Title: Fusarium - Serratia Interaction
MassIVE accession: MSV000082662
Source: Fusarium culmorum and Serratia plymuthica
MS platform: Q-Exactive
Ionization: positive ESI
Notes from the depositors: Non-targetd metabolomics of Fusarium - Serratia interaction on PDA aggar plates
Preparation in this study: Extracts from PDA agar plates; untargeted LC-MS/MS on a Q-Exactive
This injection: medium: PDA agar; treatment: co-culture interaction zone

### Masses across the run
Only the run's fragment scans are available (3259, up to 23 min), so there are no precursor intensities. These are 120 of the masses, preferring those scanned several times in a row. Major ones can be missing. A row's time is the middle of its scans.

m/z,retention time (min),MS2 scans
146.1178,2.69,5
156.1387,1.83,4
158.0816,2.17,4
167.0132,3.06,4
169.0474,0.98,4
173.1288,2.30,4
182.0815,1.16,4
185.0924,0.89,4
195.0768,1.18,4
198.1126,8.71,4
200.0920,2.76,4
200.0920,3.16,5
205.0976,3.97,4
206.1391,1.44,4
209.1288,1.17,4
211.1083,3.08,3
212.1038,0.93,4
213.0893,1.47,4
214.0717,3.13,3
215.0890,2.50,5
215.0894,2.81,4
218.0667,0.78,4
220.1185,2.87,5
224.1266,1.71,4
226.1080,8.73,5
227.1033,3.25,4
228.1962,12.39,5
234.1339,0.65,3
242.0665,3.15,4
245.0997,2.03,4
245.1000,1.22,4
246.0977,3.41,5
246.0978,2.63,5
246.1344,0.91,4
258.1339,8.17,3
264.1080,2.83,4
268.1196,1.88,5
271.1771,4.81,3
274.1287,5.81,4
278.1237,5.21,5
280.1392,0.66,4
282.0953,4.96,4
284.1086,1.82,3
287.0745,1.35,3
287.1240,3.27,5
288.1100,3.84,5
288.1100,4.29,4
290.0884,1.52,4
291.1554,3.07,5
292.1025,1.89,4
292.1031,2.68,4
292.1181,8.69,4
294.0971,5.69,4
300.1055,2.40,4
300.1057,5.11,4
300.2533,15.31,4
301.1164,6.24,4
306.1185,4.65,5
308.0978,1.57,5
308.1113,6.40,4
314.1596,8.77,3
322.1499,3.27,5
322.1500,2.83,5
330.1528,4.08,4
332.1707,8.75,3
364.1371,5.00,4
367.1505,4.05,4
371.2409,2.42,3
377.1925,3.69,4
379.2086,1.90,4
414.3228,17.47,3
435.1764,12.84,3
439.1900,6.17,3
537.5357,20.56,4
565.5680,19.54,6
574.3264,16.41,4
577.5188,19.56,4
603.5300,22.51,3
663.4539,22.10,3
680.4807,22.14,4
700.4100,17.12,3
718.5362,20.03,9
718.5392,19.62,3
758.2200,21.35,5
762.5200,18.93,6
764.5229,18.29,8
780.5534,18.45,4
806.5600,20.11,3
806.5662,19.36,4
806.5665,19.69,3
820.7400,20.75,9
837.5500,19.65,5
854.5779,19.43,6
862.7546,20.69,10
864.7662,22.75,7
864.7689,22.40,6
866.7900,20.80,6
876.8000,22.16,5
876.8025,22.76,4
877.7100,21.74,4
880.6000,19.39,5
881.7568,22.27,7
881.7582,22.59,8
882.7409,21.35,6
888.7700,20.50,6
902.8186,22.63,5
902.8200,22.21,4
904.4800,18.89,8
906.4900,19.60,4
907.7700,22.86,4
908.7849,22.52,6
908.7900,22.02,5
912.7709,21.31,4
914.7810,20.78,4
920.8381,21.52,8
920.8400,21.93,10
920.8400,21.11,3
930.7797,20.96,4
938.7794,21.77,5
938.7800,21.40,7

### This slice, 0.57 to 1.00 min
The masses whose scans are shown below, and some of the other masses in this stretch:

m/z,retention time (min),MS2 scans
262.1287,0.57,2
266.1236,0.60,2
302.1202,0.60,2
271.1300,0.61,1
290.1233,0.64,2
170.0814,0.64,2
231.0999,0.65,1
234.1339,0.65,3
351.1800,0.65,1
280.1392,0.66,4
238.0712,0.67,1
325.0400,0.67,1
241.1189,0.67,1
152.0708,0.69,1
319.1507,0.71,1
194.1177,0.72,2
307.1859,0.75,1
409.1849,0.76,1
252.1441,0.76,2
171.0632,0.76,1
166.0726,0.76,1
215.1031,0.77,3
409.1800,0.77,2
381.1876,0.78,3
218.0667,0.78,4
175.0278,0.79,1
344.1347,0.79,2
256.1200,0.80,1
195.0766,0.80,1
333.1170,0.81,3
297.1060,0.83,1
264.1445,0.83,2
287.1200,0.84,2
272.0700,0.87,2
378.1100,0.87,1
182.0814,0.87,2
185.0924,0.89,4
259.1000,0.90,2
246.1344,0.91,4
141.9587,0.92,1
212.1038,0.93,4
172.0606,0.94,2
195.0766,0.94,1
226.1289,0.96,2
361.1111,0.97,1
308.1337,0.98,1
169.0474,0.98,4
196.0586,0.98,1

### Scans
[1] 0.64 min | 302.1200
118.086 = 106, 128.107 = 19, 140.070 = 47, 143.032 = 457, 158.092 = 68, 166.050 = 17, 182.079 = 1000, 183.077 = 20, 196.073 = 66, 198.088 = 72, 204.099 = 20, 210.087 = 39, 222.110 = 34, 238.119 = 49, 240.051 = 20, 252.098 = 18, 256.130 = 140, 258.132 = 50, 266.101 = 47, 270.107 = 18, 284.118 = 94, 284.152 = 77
Fragments with one fitting formula: 118.086 C5H12NO2+. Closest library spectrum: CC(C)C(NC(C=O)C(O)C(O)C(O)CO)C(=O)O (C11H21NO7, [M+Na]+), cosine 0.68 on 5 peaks; too weak to name it.

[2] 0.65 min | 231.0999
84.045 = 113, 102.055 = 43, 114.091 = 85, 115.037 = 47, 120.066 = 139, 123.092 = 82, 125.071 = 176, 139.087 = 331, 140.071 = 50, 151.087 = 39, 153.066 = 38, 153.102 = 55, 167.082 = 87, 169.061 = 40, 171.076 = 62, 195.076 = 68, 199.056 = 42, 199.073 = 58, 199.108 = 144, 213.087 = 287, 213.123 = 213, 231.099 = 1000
Likely formula C9H14N2O5 ([M+H]+, ion C9H15N2O5+).
Peak assignments: 84.045 C4H6NO+ (C5H9NO4 lost); 102.055 C4H8NO2+ (C5H7NO3 lost); 114.091 C6H12NO+ (C3H3NO4 lost); 120.066 C4H10NO3+ (C5H5NO2 lost); 123.092 C7H11N2+ (C2H4O5 lost); 125.071 C6H9N2O+ (C3H6O4 lost); 139.087 C7H11N2O+ (C2H4O4 lost); 140.071 C7H10NO2+ (C2H5NO3 lost); 151.087 C8H11N2O+ (CH4O4 lost); 153.066 C7H9N2O2+ (C2H6O3 lost); 153.102 C8H13N2O+ (CH2O4 lost); 167.082 C8H11N2O2+ (CH2O2 + H2O lost); 169.061 C7H9N2O3+ (C2H6O2 lost); 171.076 C7H11N2O3+ (C2H4O2 lost); 195.076 C9H11N2O3+ (2 H2O lost); 213.087 C9H13N2O4+ (H2O lost); 231.099 C9H15N2O5+ (precursor)

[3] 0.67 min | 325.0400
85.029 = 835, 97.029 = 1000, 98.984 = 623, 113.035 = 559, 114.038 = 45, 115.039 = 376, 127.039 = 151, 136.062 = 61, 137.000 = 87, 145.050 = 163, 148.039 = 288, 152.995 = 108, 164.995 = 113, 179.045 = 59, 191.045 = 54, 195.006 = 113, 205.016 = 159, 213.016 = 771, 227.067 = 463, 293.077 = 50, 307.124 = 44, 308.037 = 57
Fragments with one fitting formula: 115.039 C5H7O3+, 113.035 C4H5N2O2+, 85.029 C4H5O2+.

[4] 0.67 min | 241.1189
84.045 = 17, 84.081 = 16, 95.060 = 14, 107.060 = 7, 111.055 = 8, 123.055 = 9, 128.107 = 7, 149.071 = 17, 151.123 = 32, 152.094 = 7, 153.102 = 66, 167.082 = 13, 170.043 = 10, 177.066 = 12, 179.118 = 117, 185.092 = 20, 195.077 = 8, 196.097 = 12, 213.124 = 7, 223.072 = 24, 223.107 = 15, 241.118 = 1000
Likely formula C11H16N2O4 ([M+H]+, ion C11H17N2O4+).
Peak assignments: 84.045 C4H6NO+ (C7H11NO3 lost); 84.081 C5H10N+ (C6H7NO4 lost); 95.060 C5H7N2+ (C6H10O4 lost); 107.060 C6H7N2+ (C5H10O4 lost); 111.055 C5H7N2O+ (C6H10O3 lost); 123.055 C6H7N2O+ (C5H10O3 lost); 128.107 C7H14NO+ (C4H3NO3 lost); 149.071 C8H9N2O+ (C3H8O3 lost); 151.123 C9H15N2+ (C2H2O4 lost); 153.102 C8H13N2O+ (C3H4O3 lost); 167.082 C8H11N2O2+ (C3H6O2 lost); 177.066 C9H9N2O2+; 179.118 C10H15N2O+ (CH2O3 lost); 185.092 C8H13N2O3+ (C3H4O lost); 195.077 C9H11N2O3+ (C2H6O lost); 196.097 C10H14NO3+ (CH3NO lost); 213.124 C10H17N2O3+ (CO lost); 223.107 C11H15N2O3+ (H2O lost); 241.118 C11H17N2O4+ (precursor)

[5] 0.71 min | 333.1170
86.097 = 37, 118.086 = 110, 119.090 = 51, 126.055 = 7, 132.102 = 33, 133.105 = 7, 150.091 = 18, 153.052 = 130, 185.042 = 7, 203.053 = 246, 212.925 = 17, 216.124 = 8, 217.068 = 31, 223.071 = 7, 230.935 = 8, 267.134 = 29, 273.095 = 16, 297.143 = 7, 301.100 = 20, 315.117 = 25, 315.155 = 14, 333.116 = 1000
Neutral losses: C6H12O6 to 153.052. Fragments with one fitting formula: 132.102 C6H14NO2+, 118.086 C5H12NO2+, 86.097 C5H12N+. Often a marker: 86.097 (leucine or isoleucine immonium); isomers are possible.

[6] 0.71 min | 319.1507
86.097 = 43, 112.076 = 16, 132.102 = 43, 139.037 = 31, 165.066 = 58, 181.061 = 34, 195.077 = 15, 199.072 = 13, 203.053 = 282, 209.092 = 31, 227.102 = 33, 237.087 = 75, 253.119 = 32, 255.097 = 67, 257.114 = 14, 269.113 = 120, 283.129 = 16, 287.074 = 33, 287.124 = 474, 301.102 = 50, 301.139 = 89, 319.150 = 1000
Tentative composition C13H23N2O7+. This scan alone may not settle the call.
Peak assignments: 86.097 C5H12N+; 132.102 C6H14NO2+ (C7H9NO5 lost); 165.066 C8H9N2O2+; 209.092 C10H13N2O3+; 227.102 C10H15N2O4+ (C3H8O3 lost); 237.087 C11H13N2O4+; 253.119 C12H17N2O4+; 255.097 C11H15N2O5+; 269.113 C12H17N2O5+; 287.124 C12H19N2O6+ (CH4O lost); 301.139 C13H21N2O6+ (H2O lost); 319.150 C13H23N2O7+ (precursor)

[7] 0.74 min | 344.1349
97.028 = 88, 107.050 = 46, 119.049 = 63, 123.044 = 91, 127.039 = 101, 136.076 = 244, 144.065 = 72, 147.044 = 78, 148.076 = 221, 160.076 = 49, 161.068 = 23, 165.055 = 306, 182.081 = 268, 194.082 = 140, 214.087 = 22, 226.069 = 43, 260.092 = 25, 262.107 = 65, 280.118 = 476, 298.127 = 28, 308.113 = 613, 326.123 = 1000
Likely formula C15H21NO8 ([M+H]+, ion C15H22NO8+).
Peak assignments: 97.028 C5H5O2+; 107.050 C7H7O+; 119.049 C8H7O+; 123.044 C7H7O2+; 127.039 C6H7O3+; 136.076 C8H10NO+; 144.065 C6H10NO3+; 147.044 C9H7O2+ (C6H15NO6 lost); 148.076 C9H10NO+ (C6H12O7 lost); 160.076 C10H10NO+ (C5H12O7 lost); 165.055 C9H9O3+ (C6H13NO5 lost); 182.081 C9H12NO3+ (C6H10O5 lost); 194.082 C10H12NO3+ (C5H10O5 lost); 262.107 C14H16NO4+; 280.118 C14H18NO5+ (CH2O2 + H2O lost); 308.113 C15H18NO6+ (2 H2O lost); 326.123 C15H20NO7+ (H2O lost)
Ranked candidates for C15H21NO8 [M+H]+: 18% N-(1-deoxy-fructopyranos-1-yl)-tyrosine betaine, O=C(O)C(Cc1ccc(O)cc1)NCC1(O)OCC(O)C(O)C1O; 17% N-Fructosyl tyrosine, O=C(O)C(Cc1ccc(O)cc1)NCC1(O)OC(CO)C(O)C1O; 3% O=C(O)C(Cc1ccc(O)cc1)NCC(=O)C(O)C(O)C(O)CO; 62% something else

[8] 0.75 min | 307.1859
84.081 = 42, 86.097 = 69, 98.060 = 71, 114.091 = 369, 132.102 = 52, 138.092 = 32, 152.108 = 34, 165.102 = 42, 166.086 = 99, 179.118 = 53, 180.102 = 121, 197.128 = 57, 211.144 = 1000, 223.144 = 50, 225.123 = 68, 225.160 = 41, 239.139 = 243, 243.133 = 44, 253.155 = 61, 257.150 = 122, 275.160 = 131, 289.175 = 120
Likely formula C13H26N2O6 ([M+H]+, ion C13H27N2O6+). This scan alone may not settle the call.
Peak assignments: 84.081 C5H10N+; 86.097 C5H12N+; 98.060 C5H8NO+; 114.091 C6H12NO+ (C7H15NO5 lost); 132.102 C6H14NO2+ (C7H13NO4 lost); 165.102 C9H13N2O+; 166.086 C9H12NO2+; 179.118 C10H15N2O+; 180.102 C10H14NO2+; 197.128 C10H17N2O2+; 211.144 C11H19N2O2+; 223.144 C12H19N2O2+; 225.123 C11H17N2O3+; 225.160 C12H21N2O2+; 239.139 C12H19N2O3+; 243.133 C11H19N2O4+; 253.155 C13H21N2O3+ (3 H2O lost); 257.150 C12H21N2O4+; 275.160 C12H23N2O5+ (CH4O lost); 289.175 C13H25N2O5+ (H2O lost)
Ranked candidates for C13H26N2O6 [M+H]+: 14% CC(=O)NCCCCCNCC(=O)C(O)C(O)C(O)CO (in silico); 86% something else

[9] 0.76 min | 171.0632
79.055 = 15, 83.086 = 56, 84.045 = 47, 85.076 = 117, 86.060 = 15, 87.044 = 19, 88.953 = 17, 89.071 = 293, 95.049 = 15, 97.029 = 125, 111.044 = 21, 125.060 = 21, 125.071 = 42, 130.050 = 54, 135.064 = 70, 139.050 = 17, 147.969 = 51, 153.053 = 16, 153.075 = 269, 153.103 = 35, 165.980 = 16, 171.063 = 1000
Ion formula C6H12NaO4+; adduct and structure open. This ion alone may not settle the call.

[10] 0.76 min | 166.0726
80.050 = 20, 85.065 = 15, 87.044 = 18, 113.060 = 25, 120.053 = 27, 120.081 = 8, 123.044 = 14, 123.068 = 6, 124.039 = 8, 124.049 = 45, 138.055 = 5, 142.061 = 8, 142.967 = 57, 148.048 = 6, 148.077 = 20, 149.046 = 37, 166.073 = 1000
Tentative composition C6H8N5O+. This scan alone may not settle the call.

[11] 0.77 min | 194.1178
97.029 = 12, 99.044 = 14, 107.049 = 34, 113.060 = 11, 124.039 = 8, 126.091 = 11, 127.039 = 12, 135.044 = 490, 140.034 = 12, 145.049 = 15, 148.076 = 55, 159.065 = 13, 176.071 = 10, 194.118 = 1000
Tentatively (4-carboxyphenyl)methyl-trimethylazanium, C[N+](C)(C)Cc1ccc(C(=O)O)cc1 or a related isomer (C11H16NO2, [M]+).
Peak assignments: 107.049 C7H7O+ (C4H9NO lost); 135.044 C8H7O2+ (C3H9N lost); 148.076 C9H10NO+ (C2H6O lost); 194.118 C11H16NO2+ (precursor)
Ranked candidates for C11H16NO2 [M]+: 33% (4-carboxyphenyl)methyl-trimethylazanium, C[N+](C)(C)Cc1ccc(C(=O)O)cc1; 6% (3-carboxyphenyl)methyl-trimethylazanium, C[N+](C)(C)Cc1cccc(C(=O)O)c1; 61% something else

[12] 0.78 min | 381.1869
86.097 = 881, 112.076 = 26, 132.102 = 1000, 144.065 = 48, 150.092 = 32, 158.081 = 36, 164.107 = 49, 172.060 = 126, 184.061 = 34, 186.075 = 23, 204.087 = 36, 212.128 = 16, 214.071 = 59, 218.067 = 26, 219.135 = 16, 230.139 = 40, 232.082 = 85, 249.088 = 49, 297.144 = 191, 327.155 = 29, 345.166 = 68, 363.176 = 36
Likely formula C15H28N2O9 ([M+H]+, ion C15H29N2O9+). Likely class: Carboxylic acids and derivatives. This scan alone may not settle the call.
Peak assignments: 86.097 C5H12N+; 132.102 C6H14NO2+; 144.065 C6H10NO3+; 164.107 C10H14NO+; 172.060 C7H10NO4+; 232.082 C9H14NO6+ (C6H15NO3 lost); 249.088 C12H13N2O4+; 297.144 C14H21N2O5+; 345.166 C15H25N2O7+ (2 H2O lost)

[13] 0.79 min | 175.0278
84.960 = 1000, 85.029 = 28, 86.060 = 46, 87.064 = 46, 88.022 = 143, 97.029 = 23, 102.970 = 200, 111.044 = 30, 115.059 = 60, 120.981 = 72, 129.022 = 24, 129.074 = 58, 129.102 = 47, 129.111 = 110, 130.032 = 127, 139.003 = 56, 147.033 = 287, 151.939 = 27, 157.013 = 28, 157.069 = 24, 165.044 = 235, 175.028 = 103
Reads as calcium adduct ion (CaC5H11O4+).

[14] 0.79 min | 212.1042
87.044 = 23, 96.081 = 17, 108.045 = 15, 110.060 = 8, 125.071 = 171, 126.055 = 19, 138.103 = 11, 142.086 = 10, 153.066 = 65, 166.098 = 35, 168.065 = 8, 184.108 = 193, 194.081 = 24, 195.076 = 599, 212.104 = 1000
Likely formula C9H13N3O3 ([M+H]+, ion C9H14N3O3+). Likely class: Carboxylic acids and derivatives.
Peak assignments: 125.071 C6H9N2O+ (C3H5NO2 lost); 153.066 C7H9N2O2+ (C2H5NO lost); 166.098 C8H12N3O+ (CH2O2 lost); 184.108 C8H14N3O2+ (CO lost); 195.076 C9H11N2O3+ (NH3 lost); 212.104 C9H14N3O3+ (precursor)

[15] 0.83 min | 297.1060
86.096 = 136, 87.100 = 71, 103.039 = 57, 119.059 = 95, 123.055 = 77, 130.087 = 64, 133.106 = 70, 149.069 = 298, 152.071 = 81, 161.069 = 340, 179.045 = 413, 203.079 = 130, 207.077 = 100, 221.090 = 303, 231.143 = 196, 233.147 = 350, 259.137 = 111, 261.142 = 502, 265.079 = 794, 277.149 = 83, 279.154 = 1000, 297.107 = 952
Neutral losses: CH4O to 265.079. Fragments with one fitting formula: 152.071 C8H10NO2+, 103.039 C4H7O3+, 86.096 C5H12N+.

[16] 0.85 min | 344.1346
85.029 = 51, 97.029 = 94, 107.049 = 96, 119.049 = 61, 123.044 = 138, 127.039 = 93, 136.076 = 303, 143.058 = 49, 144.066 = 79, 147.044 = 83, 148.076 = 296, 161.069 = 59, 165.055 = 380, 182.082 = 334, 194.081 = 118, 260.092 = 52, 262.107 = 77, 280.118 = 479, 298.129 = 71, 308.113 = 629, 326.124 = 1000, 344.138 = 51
Likely formula C15H21NO8 ([M+H]+, ion C15H22NO8+).
Peak assignments: 85.029 C4H5O2+; 97.029 C5H5O2+; 107.049 C7H7O+; 119.049 C8H7O+; 123.044 C7H7O2+; 127.039 C6H7O3+; 136.076 C8H10NO+; 144.066 C6H10NO3+; 147.044 C9H7O2+ (C6H15NO6 lost); 148.076 C9H10NO+ (C6H12O7 lost); 165.055 C9H9O3+ (C6H13NO5 lost); 182.082 C9H12NO3+ (C6H10O5 lost); 194.081 C10H12NO3+ (C5H10O5 lost); 260.092 C14H14NO4+; 262.107 C14H16NO4+; 280.118 C14H18NO5+ (CH2O2 + H2O lost); 298.129 C14H20NO6+ (CH2O2 lost); 308.113 C15H18NO6+ (2 H2O lost); 326.124 C15H20NO7+ (H2O lost); 344.138 C15H22NO8+ (precursor)
Ranked candidates for C15H21NO8 [M+H]+: 18% N-(1-deoxy-fructopyranos-1-yl)-tyrosine betaine, O=C(O)C(Cc1ccc(O)cc1)NCC1(O)OCC(O)C(O)C1O; 17% N-Fructosyl tyrosine, O=C(O)C(Cc1ccc(O)cc1)NCC1(O)OC(CO)C(O)C1O; 3% O=C(O)C(Cc1ccc(O)cc1)NCC(=O)C(O)C(O)C(O)CO; 62% something else

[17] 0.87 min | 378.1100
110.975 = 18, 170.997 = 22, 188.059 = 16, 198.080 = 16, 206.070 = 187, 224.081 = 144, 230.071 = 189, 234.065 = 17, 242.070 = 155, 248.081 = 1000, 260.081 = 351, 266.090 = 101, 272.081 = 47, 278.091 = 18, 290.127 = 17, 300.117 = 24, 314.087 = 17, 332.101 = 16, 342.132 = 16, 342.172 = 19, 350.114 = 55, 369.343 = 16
Candidate ion formulas, none certain: C20H16N3O5+, score 0.21.

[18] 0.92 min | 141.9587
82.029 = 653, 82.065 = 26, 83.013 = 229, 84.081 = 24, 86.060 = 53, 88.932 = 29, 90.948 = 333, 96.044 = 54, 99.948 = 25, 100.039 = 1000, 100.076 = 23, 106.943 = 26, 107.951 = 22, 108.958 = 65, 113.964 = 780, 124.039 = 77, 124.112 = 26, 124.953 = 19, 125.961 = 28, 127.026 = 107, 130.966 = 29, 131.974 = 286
Reads as iron adduct ion (FeC3H4NO2+).

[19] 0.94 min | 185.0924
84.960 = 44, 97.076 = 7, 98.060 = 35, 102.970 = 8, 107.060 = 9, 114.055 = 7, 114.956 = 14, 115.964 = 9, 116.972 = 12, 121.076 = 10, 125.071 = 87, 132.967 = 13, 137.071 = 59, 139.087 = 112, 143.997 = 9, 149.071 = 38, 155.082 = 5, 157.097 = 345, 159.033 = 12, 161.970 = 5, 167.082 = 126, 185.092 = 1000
Ion formula C8H13N2O3+; adduct and structure open.
Peak assignments: 98.060 C5H8NO+ (C3H5NO2 lost); 125.071 C6H9N2O+ (C2H4O2 lost); 137.071 C7H9N2O+ (CH4O2 lost); 139.087 C7H11N2O+ (CH2O2 lost); 149.071 C8H9N2O+ (2 H2O lost); 157.097 C7H13N2O2+ (CO lost); 167.082 C8H11N2O2+ (H2O lost); 185.092 C8H13N2O3+ (precursor)

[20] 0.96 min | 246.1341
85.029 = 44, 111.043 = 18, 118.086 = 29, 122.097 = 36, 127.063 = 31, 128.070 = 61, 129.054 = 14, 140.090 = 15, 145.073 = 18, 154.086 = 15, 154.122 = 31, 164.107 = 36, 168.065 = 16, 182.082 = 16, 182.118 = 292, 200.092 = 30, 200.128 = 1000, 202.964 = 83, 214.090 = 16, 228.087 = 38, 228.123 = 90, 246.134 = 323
Likely formula C11H19NO5 ([M+H]+, ion C11H20NO5+).
Peak assignments: 85.029 C4H5O2+ (C7H15NO3 lost); 128.070 C6H10NO2+ (C5H10O3 lost); 182.118 C10H16NO2+ (CH2O2 + H2O lost); 200.128 C10H18NO3+ (CH2O2 lost); 228.123 C11H18NO4+ (H2O lost); 246.134 C11H20NO5+ (precursor)

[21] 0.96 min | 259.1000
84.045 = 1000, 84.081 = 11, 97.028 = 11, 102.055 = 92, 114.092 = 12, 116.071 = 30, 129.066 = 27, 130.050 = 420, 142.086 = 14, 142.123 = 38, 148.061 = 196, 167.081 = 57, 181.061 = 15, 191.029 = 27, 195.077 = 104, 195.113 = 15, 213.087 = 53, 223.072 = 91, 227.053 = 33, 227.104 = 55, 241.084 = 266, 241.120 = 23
Fragments with one fitting formula: 130.050 C5H8NO3+, 102.055 C4H8NO2+.

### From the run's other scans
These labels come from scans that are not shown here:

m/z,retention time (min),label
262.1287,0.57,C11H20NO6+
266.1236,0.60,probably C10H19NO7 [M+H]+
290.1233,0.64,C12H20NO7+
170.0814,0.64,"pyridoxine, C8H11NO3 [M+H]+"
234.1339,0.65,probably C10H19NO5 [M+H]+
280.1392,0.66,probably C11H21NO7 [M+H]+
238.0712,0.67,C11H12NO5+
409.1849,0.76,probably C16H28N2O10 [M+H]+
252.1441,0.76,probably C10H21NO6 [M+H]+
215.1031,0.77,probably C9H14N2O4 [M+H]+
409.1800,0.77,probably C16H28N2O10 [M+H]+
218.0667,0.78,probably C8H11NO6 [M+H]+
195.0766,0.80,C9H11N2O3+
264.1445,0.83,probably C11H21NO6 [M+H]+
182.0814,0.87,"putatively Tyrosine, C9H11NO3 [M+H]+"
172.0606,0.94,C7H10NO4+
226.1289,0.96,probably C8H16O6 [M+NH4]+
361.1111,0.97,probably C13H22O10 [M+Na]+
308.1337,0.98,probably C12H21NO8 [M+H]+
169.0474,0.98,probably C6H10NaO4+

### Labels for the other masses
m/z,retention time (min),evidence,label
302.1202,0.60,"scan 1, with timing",probably [M+Na]+ of the molecule that gives 280.1392 (C11H21NO7)
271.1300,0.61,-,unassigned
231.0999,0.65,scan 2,probably C9H14N2O5 [M+H]+
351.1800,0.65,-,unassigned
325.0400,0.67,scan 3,unassigned
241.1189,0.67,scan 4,probably C11H16N2O4 [M+H]+
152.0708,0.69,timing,probably [M+H-H2O]+ of the molecule that gives 170.0814 (pyridoxine)
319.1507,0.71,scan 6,tentatively C13H23N2O7+
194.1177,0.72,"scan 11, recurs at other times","tentatively (4-carboxyphenyl)methyl-trimethylazanium or an isomer, C11H16NO2 [M]+, usually a lab contaminant (perhaps background, or a peak's tail)"
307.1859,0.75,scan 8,probably C13H26N2O6 [M+H]+
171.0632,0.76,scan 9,probably C6H12NaO4+
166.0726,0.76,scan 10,tentatively C6H8N5O+
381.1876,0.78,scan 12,probably C15H28N2O9 [M+H]+
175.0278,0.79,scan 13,probably a calcium adduct ion
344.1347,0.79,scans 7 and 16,probably C15H21NO8 [M+H]+
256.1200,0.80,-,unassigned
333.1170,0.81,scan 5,unassigned
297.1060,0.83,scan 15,unassigned
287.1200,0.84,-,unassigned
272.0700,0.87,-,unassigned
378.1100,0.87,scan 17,unassigned
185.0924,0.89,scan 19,C8H13N2O3+
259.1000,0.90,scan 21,unassigned
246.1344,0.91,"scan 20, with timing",probably [M+H-H2O]+ of the molecule that gives 264.1445 (C11H21NO6)
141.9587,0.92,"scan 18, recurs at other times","probably an iron adduct ion (perhaps background, or a peak's tail)"
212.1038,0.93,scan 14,probably C9H13N3O3 [M+H]+
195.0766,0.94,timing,probably [M+H-NH3]+ of the molecule that gives 212.1038 (C9H13N3O3)
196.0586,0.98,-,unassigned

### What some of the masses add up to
- At 0.64 min, 2 masses probably come from one molecule, pyridoxine (C8H11NO3): 170.0814 [M+H]+ and 152.0708 [M+H-H2O]+.
- At 0.66 min, 2 masses probably come from one molecule, C11H21NO7: 280.1392 [M+H]+ and 302.1202 [M+Na]+.
- At 0.83 min, 2 masses probably come from one molecule, C11H21NO6: 264.1445 [M+H]+ and 246.1344 [M+H-H2O]+.
- At 0.93 min, 2 masses probably come from one molecule, C9H13N3O3: 212.1038 [M+H]+ and 195.0766 [M+H-NH3]+.